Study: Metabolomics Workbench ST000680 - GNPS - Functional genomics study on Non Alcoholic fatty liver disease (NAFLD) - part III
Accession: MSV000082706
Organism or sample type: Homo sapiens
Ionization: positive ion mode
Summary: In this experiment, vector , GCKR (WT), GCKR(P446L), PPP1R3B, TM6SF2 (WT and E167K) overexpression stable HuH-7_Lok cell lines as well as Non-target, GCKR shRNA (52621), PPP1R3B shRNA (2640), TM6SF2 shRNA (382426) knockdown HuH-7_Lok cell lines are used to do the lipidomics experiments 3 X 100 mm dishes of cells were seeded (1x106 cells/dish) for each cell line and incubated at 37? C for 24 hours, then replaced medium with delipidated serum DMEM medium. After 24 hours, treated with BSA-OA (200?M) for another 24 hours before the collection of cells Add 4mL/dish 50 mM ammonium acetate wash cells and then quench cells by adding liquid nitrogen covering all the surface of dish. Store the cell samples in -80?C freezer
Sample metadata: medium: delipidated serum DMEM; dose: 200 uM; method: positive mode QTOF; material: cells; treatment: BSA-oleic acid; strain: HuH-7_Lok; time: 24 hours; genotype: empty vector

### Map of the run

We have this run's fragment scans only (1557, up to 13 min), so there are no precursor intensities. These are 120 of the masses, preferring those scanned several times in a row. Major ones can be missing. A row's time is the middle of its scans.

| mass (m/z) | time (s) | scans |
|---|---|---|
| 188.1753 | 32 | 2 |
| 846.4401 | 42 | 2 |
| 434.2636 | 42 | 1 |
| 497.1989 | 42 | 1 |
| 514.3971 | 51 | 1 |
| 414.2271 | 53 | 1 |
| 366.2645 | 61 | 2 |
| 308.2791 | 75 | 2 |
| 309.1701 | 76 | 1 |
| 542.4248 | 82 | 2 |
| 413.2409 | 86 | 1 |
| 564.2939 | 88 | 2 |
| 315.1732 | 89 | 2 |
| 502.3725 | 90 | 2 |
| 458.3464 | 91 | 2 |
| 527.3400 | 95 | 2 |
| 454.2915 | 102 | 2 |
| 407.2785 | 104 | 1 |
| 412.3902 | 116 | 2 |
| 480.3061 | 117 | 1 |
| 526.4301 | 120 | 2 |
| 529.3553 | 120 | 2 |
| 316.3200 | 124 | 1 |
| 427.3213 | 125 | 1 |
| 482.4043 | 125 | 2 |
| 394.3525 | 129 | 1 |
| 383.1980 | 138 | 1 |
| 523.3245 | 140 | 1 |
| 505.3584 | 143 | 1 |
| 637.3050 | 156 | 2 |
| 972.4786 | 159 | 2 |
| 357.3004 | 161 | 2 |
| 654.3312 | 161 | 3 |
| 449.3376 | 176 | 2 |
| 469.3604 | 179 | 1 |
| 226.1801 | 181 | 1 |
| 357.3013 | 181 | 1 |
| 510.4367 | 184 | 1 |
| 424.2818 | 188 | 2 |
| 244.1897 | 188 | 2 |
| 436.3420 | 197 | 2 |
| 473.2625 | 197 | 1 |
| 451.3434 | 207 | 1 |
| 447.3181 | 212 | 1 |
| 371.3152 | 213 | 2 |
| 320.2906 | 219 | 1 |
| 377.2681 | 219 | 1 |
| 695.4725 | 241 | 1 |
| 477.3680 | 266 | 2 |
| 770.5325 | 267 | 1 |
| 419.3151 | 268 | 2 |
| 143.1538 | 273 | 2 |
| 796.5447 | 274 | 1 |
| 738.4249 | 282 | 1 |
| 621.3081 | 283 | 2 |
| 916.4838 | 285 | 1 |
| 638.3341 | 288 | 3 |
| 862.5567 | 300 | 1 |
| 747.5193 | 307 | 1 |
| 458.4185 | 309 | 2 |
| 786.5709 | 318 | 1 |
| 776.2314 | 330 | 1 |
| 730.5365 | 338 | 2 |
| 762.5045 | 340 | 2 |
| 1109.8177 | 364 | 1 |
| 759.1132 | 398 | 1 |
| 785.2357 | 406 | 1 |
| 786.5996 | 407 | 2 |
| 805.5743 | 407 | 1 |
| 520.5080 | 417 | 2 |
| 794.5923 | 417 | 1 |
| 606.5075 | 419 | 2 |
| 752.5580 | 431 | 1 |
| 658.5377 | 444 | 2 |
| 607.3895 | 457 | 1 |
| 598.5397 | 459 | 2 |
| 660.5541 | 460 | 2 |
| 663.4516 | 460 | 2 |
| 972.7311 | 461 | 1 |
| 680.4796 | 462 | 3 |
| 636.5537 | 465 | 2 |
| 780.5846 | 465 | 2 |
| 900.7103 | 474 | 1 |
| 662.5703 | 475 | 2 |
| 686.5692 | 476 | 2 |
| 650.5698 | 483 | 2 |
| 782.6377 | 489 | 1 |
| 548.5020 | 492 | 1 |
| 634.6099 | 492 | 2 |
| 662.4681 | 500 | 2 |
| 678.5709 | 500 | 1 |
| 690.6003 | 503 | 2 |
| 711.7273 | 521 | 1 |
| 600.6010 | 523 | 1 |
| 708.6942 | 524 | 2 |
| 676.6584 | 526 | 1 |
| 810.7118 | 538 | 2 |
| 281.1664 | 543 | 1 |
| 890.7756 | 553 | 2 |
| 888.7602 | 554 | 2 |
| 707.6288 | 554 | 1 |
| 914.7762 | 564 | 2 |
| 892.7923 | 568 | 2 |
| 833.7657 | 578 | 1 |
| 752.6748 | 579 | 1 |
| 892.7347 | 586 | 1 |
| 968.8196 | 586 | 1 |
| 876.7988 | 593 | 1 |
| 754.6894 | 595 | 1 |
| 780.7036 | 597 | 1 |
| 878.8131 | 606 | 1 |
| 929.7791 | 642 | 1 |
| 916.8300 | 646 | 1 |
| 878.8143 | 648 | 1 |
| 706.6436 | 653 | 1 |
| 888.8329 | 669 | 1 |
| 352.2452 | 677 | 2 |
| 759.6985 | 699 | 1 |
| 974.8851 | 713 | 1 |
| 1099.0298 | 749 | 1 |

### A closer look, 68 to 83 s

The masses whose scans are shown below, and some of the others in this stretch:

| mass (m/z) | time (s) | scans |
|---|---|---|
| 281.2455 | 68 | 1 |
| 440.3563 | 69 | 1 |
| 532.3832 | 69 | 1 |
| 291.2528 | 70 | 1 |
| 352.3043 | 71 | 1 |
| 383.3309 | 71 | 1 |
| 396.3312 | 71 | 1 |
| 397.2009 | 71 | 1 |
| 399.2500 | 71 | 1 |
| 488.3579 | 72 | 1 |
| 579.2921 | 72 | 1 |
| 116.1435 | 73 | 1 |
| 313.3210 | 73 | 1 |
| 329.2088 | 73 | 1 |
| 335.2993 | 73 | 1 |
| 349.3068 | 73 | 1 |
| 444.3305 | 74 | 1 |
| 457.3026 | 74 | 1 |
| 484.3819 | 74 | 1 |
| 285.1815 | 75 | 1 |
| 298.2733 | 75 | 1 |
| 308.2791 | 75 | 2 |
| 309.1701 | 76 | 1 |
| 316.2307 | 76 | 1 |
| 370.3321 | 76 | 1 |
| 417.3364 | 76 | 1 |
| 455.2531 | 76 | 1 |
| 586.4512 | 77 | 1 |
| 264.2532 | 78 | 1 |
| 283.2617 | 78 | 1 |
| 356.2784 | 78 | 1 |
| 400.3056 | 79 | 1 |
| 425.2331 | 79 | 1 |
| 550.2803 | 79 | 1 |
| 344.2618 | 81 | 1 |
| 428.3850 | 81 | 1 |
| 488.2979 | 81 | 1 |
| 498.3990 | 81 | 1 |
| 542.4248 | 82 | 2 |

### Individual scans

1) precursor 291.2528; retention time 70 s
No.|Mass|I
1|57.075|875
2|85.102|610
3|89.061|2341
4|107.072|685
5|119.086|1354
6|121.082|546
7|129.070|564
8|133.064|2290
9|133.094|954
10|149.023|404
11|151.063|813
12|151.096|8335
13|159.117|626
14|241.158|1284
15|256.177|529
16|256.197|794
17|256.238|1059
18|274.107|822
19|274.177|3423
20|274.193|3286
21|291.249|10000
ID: Low-mass fragments fit 85.102 C6H13+.

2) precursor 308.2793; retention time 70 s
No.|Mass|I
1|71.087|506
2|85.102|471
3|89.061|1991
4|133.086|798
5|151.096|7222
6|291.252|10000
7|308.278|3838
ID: Tentative composition C16H38NO4+.
Peaks: 85.102: C6H13+; 151.096: C6H15O4+; 291.252: C16H35O4+; 308.278: C16H38NO4+ (precursor)
Ranked candidates for C16H34O4 [M+NH4]+: 2-[2-(2-decoxyethoxy)ethoxy]ethanol, CCCCCCCCCCOCCOCCOCCO, p=0.20; 2-[2-[2-(3-methylnonoxy)ethoxy]ethoxy]ethanol, CCCCCCC(C)CCOCCOCCOCCO, p=0.04; 2-[2-[2-(8-methylnonoxy)ethoxy]ethoxy]ethanol, CC(C)CCCCCCCOCCOCCOCCO, p=0.04; 2-[2-[2-(2-methylnonoxy)ethoxy]ethoxy]ethanol, CCCCCCCC(C)COCCOCCOCCO, p=0.03; something else, p=0.69

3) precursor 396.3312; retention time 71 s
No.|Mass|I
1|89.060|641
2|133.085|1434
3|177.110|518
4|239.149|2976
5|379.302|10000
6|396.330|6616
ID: Tentative composition C20H46NO6+. A better scan would help confirm this.

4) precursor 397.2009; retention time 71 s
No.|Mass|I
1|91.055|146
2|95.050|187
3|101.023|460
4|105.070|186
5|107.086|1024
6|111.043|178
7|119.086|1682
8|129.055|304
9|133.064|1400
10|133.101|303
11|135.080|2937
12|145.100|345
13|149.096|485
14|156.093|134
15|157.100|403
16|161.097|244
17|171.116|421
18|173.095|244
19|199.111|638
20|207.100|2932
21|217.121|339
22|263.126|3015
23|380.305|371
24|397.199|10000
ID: Tentative composition C24H29O5+.
Peaks: 91.055: C7H7+; 95.050: C6H7O+; 101.023: C4H5O3+; 105.070: C8H9+; 107.086: C8H11+; 119.086: C9H11+; 129.055: C6H9O3+; 133.064: C9H9O+; 133.101: C10H13+; 135.080: C9H11O+; 145.100: C11H13+; 149.096: C10H13O+; 157.100: C12H13+; 161.097: C11H13O+; 171.116: C13H15+; 173.095: C12H13O+; 199.111: C14H15O+; 207.100: C12H15O3+; 217.121: C14H17O2+; 263.126: C15H19O4+; 397.199: C24H29O5+ (precursor)
Ranked candidates for C24H30O6 [M+H-H2O]+: Dimethyldibenzylidene sorbitol, Cc1ccc(C2OC3COC(c4ccc(C)c(C)c4)OC3C(C(O)CO)O2)cc1C, p=0.10; Cc1cc(C)cc(C2OC3COC(c4cc(C)cc(C)c4)OC3C(C(O)CO)O2)c1, p=0.03; something else, p=0.87

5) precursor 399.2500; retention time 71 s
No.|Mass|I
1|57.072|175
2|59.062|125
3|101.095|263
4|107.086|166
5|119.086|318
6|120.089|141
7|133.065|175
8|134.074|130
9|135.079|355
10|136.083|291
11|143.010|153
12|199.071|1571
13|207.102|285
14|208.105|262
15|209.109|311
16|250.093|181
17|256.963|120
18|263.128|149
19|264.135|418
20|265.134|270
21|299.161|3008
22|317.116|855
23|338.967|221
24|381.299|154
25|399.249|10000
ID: Likely Tri(butoxyethyl)phosphate, CCCCOCCOP(=O)(OCCOCCCC)OCCOCCCC (C18H39O7P, [M+H]+). Likely class: Organic phosphoric acids and derivatives.
Peaks: 101.095: C6H13O+ (*CCOCCCC); 107.086: C8H11+; 119.086: C9H11+; 133.065: C9H9O+; 143.010: C2H8O5P+; 207.102: C12H15O3+; 299.161: C12H28O6P+ (*OP(=O)(OCCOCCCC)OCCOCCCC); 399.249: C18H40O7P+ (precursor)
Ranked candidates for C18H39O7P [M+H]+: Tri(butoxyethyl)phosphate, CCCCOCCOP(=O)(OCCOCCCC)OCCOCCCC, p=0.81; something else, p=0.19

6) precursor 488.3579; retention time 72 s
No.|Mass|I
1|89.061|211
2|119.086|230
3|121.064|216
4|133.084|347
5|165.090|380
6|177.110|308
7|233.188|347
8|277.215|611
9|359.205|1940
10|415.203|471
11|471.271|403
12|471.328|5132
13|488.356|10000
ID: Likely CC(C)(C)CC(C)(C)c1ccc(OCCOCCOCCOCCOCCOCCO)cc1 (C26H46O7, [M+NH4]+). A better scan would help confirm this.
Peaks: 119.086: C9H11+; 121.064: C8H9O+; 165.090: C10H13O2+; 359.205: C18H31O7+ (*c1ccc(OCCOCCOCCOCCOCCOCCO)cc1); 471.328: C26H47O7+; 488.356: C26H50NO7+ (precursor)
Ranked candidates for C26H46O7 [M+NH4]+: CC(C)(C)CC(C)(C)c1ccc(OCCOCCOCCOCCOCCOCCO)cc1, p=0.71; something else, p=0.29

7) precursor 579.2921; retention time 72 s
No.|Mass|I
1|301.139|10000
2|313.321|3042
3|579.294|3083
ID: Tentative composition C32H44NaO8+.
Peaks: 301.139: C16H22NaO4+; 579.294: C32H44NaO8+ (precursor)

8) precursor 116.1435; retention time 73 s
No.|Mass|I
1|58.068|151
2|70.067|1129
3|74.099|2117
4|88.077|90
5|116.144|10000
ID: Ion formula C7H18N+; adduct and structure open. A better scan would help confirm this.

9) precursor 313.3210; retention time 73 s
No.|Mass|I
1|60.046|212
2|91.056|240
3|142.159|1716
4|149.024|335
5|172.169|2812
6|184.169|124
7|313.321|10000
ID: Ion C19H41N2O+, likely [M+H]+ of C19H40N2O; structure open. Likely class: Carboxylic acids and derivatives.
Peaks: 142.159: C9H20N+; 172.169: C10H22NO+; 184.169: C11H22NO+; 313.321: C19H41N2O+ (precursor)

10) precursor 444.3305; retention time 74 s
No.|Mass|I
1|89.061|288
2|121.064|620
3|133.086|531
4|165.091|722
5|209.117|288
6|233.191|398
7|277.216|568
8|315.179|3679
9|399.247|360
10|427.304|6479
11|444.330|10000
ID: Likely CC(C)(C)CC(C)(C)c1ccc(OCCOCCOCCOCCOCCO)cc1 (C24H42O6, [M+NH4]+). Likely class: Benzene and substituted derivatives.
Peaks: 121.064: C8H9O+; 165.091: C10H13O2+; 209.117: C12H17O3+; 233.191: C16H25O+ (*CCOc1ccc(C(C)(C)CC(C)(C)C)cc1); 315.179: C16H27O6+ (*c1ccc(OCCOCCOCCOCCOCCO)cc1); 427.304: C24H43O6+; 444.330: C24H46NO6+ (precursor)
Ranked candidates for C24H42O6 [M+NH4]+: CC(C)(C)CC(C)(C)c1ccc(OCCOCCOCCOCCOCCO)cc1, p=0.73; CCCCCC(C)(C)c1ccc(OCCOCCOCCOCCOCCO)cc1, p=0.05; something else, p=0.22

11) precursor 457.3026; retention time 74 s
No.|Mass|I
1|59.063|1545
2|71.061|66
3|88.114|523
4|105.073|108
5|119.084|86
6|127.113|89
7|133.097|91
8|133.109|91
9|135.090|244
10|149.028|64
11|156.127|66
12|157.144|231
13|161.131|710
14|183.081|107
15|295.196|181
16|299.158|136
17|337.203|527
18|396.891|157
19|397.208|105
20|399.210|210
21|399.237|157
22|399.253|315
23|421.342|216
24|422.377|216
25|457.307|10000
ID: Low-mass fragments fit 157.144 C7H17N4+, 133.097 C5H13N2O2+.

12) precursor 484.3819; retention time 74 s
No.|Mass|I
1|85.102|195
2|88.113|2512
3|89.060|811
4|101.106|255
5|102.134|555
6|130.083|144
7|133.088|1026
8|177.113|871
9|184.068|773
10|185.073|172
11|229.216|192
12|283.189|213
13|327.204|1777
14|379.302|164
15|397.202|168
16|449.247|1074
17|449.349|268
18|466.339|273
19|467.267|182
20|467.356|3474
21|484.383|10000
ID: Ion formula C24H54NO8+; adduct and structure open. Likely class: Organooxygen compounds. A better scan would help confirm this.
Peaks: 85.102: C6H13+; 89.060: C4H9O2+; 229.216: C14H29O2+; 449.349: C24H49O7+; 467.356: C24H51O8+; 484.383: C24H54NO8+ (precursor)

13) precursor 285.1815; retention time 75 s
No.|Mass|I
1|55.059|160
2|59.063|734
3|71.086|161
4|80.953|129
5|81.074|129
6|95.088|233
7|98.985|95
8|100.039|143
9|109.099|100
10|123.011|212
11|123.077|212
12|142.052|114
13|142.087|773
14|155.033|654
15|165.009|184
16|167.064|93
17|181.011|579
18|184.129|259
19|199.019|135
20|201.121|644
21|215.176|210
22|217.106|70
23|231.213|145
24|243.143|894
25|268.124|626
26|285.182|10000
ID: Low-mass fragments fit 142.087 C7H12NO2+, 100.039 C4H6NO2+, 71.086 C5H11+.

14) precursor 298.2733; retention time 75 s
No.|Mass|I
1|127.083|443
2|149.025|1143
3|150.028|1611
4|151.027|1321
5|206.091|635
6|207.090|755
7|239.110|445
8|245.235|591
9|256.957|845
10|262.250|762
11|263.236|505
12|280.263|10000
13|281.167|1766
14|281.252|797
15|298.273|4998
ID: Ranked ion formulas (unconfirmed): C18H36NO2+, score 0.46. Losses from the precursor: H2O to 280.263.

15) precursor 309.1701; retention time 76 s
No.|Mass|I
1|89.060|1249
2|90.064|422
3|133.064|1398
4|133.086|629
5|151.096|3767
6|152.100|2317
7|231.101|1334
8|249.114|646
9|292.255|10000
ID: Low-mass fragments fit 133.086 C6H13O3+, 89.060 C4H9O2+.

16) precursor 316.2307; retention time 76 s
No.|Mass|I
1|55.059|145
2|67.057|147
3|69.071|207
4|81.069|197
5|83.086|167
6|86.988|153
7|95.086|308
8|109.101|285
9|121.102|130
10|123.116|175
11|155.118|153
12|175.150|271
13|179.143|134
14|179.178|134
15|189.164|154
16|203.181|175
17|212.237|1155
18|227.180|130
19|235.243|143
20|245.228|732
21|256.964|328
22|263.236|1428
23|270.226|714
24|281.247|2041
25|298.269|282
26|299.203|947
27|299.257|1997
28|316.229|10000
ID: Tentative composition C17H34NO2S+.

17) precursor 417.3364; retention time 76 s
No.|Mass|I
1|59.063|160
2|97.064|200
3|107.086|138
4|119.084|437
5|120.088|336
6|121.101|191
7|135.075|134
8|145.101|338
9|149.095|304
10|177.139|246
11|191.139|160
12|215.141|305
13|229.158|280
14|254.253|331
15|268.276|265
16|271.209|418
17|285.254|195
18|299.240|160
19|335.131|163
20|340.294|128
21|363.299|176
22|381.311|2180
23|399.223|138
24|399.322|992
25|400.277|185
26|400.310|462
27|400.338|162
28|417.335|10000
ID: Tentative composition C27H45O3+.

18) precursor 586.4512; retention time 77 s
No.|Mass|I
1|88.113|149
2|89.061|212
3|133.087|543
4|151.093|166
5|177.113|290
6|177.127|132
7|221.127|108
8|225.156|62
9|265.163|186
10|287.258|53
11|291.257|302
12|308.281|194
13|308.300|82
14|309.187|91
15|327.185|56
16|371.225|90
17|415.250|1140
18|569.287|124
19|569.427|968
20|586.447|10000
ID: Losses from the precursor: NH3 to 569.427. Low-mass fragments fit 133.087 C6H13O3+.

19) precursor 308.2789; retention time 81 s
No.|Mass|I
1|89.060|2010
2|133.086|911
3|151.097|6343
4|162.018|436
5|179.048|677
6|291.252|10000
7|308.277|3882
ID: Tentative composition C16H38NO4+.
Peaks: 151.097: C6H15O4+; 291.252: C16H35O4+; 308.277: C16H38NO4+ (precursor)
Ranked candidates for C16H34O4 [M+NH4]+: 2-[2-(2-decoxyethoxy)ethoxy]ethanol, CCCCCCCCCCOCCOCCOCCO, p=0.20; 2-[2-[2-(3-methylnonoxy)ethoxy]ethoxy]ethanol, CCCCCCC(C)CCOCCOCCOCCO, p=0.04; 2-[2-[2-(8-methylnonoxy)ethoxy]ethoxy]ethanol, CC(C)CCCCCCCOCCOCCOCCO, p=0.04; 2-[2-[2-(2-methylnonoxy)ethoxy]ethoxy]ethanol, CCCCCCCC(C)COCCOCCOCCO, p=0.03; something else, p=0.69

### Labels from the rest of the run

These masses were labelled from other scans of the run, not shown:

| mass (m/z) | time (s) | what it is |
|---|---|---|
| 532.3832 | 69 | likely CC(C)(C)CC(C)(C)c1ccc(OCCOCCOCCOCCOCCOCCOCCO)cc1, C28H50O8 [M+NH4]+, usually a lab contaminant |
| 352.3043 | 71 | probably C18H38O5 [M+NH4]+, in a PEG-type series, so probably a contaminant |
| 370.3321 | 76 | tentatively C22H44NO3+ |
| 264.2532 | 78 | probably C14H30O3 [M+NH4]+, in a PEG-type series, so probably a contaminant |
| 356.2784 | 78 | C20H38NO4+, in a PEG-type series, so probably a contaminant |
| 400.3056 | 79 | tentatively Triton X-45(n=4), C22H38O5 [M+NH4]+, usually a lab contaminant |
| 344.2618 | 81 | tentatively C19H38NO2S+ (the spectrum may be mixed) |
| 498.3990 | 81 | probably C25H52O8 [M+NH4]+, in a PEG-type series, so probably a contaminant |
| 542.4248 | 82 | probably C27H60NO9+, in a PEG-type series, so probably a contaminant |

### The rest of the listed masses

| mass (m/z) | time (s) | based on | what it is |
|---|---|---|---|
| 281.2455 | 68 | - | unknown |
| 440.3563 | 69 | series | probably an ethoxylated polymer, in a series with steps of C2H4O |
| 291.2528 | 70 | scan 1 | unknown |
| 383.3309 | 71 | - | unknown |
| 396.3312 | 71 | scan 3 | tentatively C20H46NO6+, in a PEG-type series, so probably a contaminant |
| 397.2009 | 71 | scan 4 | tentatively C24H29O5+ |
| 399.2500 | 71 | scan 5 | likely Tri(butoxyethyl)phosphate, C18H39O7P [M+H]+, usually a lab contaminant |
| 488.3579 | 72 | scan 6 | likely CC(C)(C)CC(C)(C)c1ccc(OCCOCCOCCOCCOCCOCCO)cc1, C26H46O7 [M+NH4]+, usually a lab contaminant |
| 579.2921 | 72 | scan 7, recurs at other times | tentatively C32H44NaO8+ (perhaps background, or a peak's tail) |
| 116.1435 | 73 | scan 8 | probably C7H18N+ |
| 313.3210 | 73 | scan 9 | probably C19H40N2O [M+H]+ |
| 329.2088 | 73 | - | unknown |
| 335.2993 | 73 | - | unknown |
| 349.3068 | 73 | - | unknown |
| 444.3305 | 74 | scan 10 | likely CC(C)(C)CC(C)(C)c1ccc(OCCOCCOCCOCCOCCO)cc1, C24H42O6 [M+NH4]+, usually a lab contaminant |
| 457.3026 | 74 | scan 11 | unknown |
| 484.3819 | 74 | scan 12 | probably C24H54NO8+, in a PEG-type series, so probably a contaminant |
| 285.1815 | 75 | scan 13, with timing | probably [M+K]+ of the molecule that gives 264.2532 (C14H30O3), in a PEG-type series, so probably a contaminant |
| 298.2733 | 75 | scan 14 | unknown |
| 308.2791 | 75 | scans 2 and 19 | tentatively C16H38NO4+, in a PEG-type series, so probably a contaminant |
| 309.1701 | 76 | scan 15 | unknown |
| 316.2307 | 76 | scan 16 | tentatively C17H34NO2S+ |
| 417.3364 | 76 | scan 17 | tentatively C27H45O3+ |
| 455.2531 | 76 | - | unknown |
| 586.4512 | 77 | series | probably an ethoxylated polymer, in a series with steps of C2H4O |
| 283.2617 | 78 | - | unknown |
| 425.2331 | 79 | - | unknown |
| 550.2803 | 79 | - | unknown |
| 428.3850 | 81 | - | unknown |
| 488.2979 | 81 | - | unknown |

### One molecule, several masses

- At 78 s, 2 masses probably come from one molecule, C14H30O3, in a PEG-type series, so probably a contaminant: 264.2532 [M+NH4]+ and 285.1815 [M+K]+.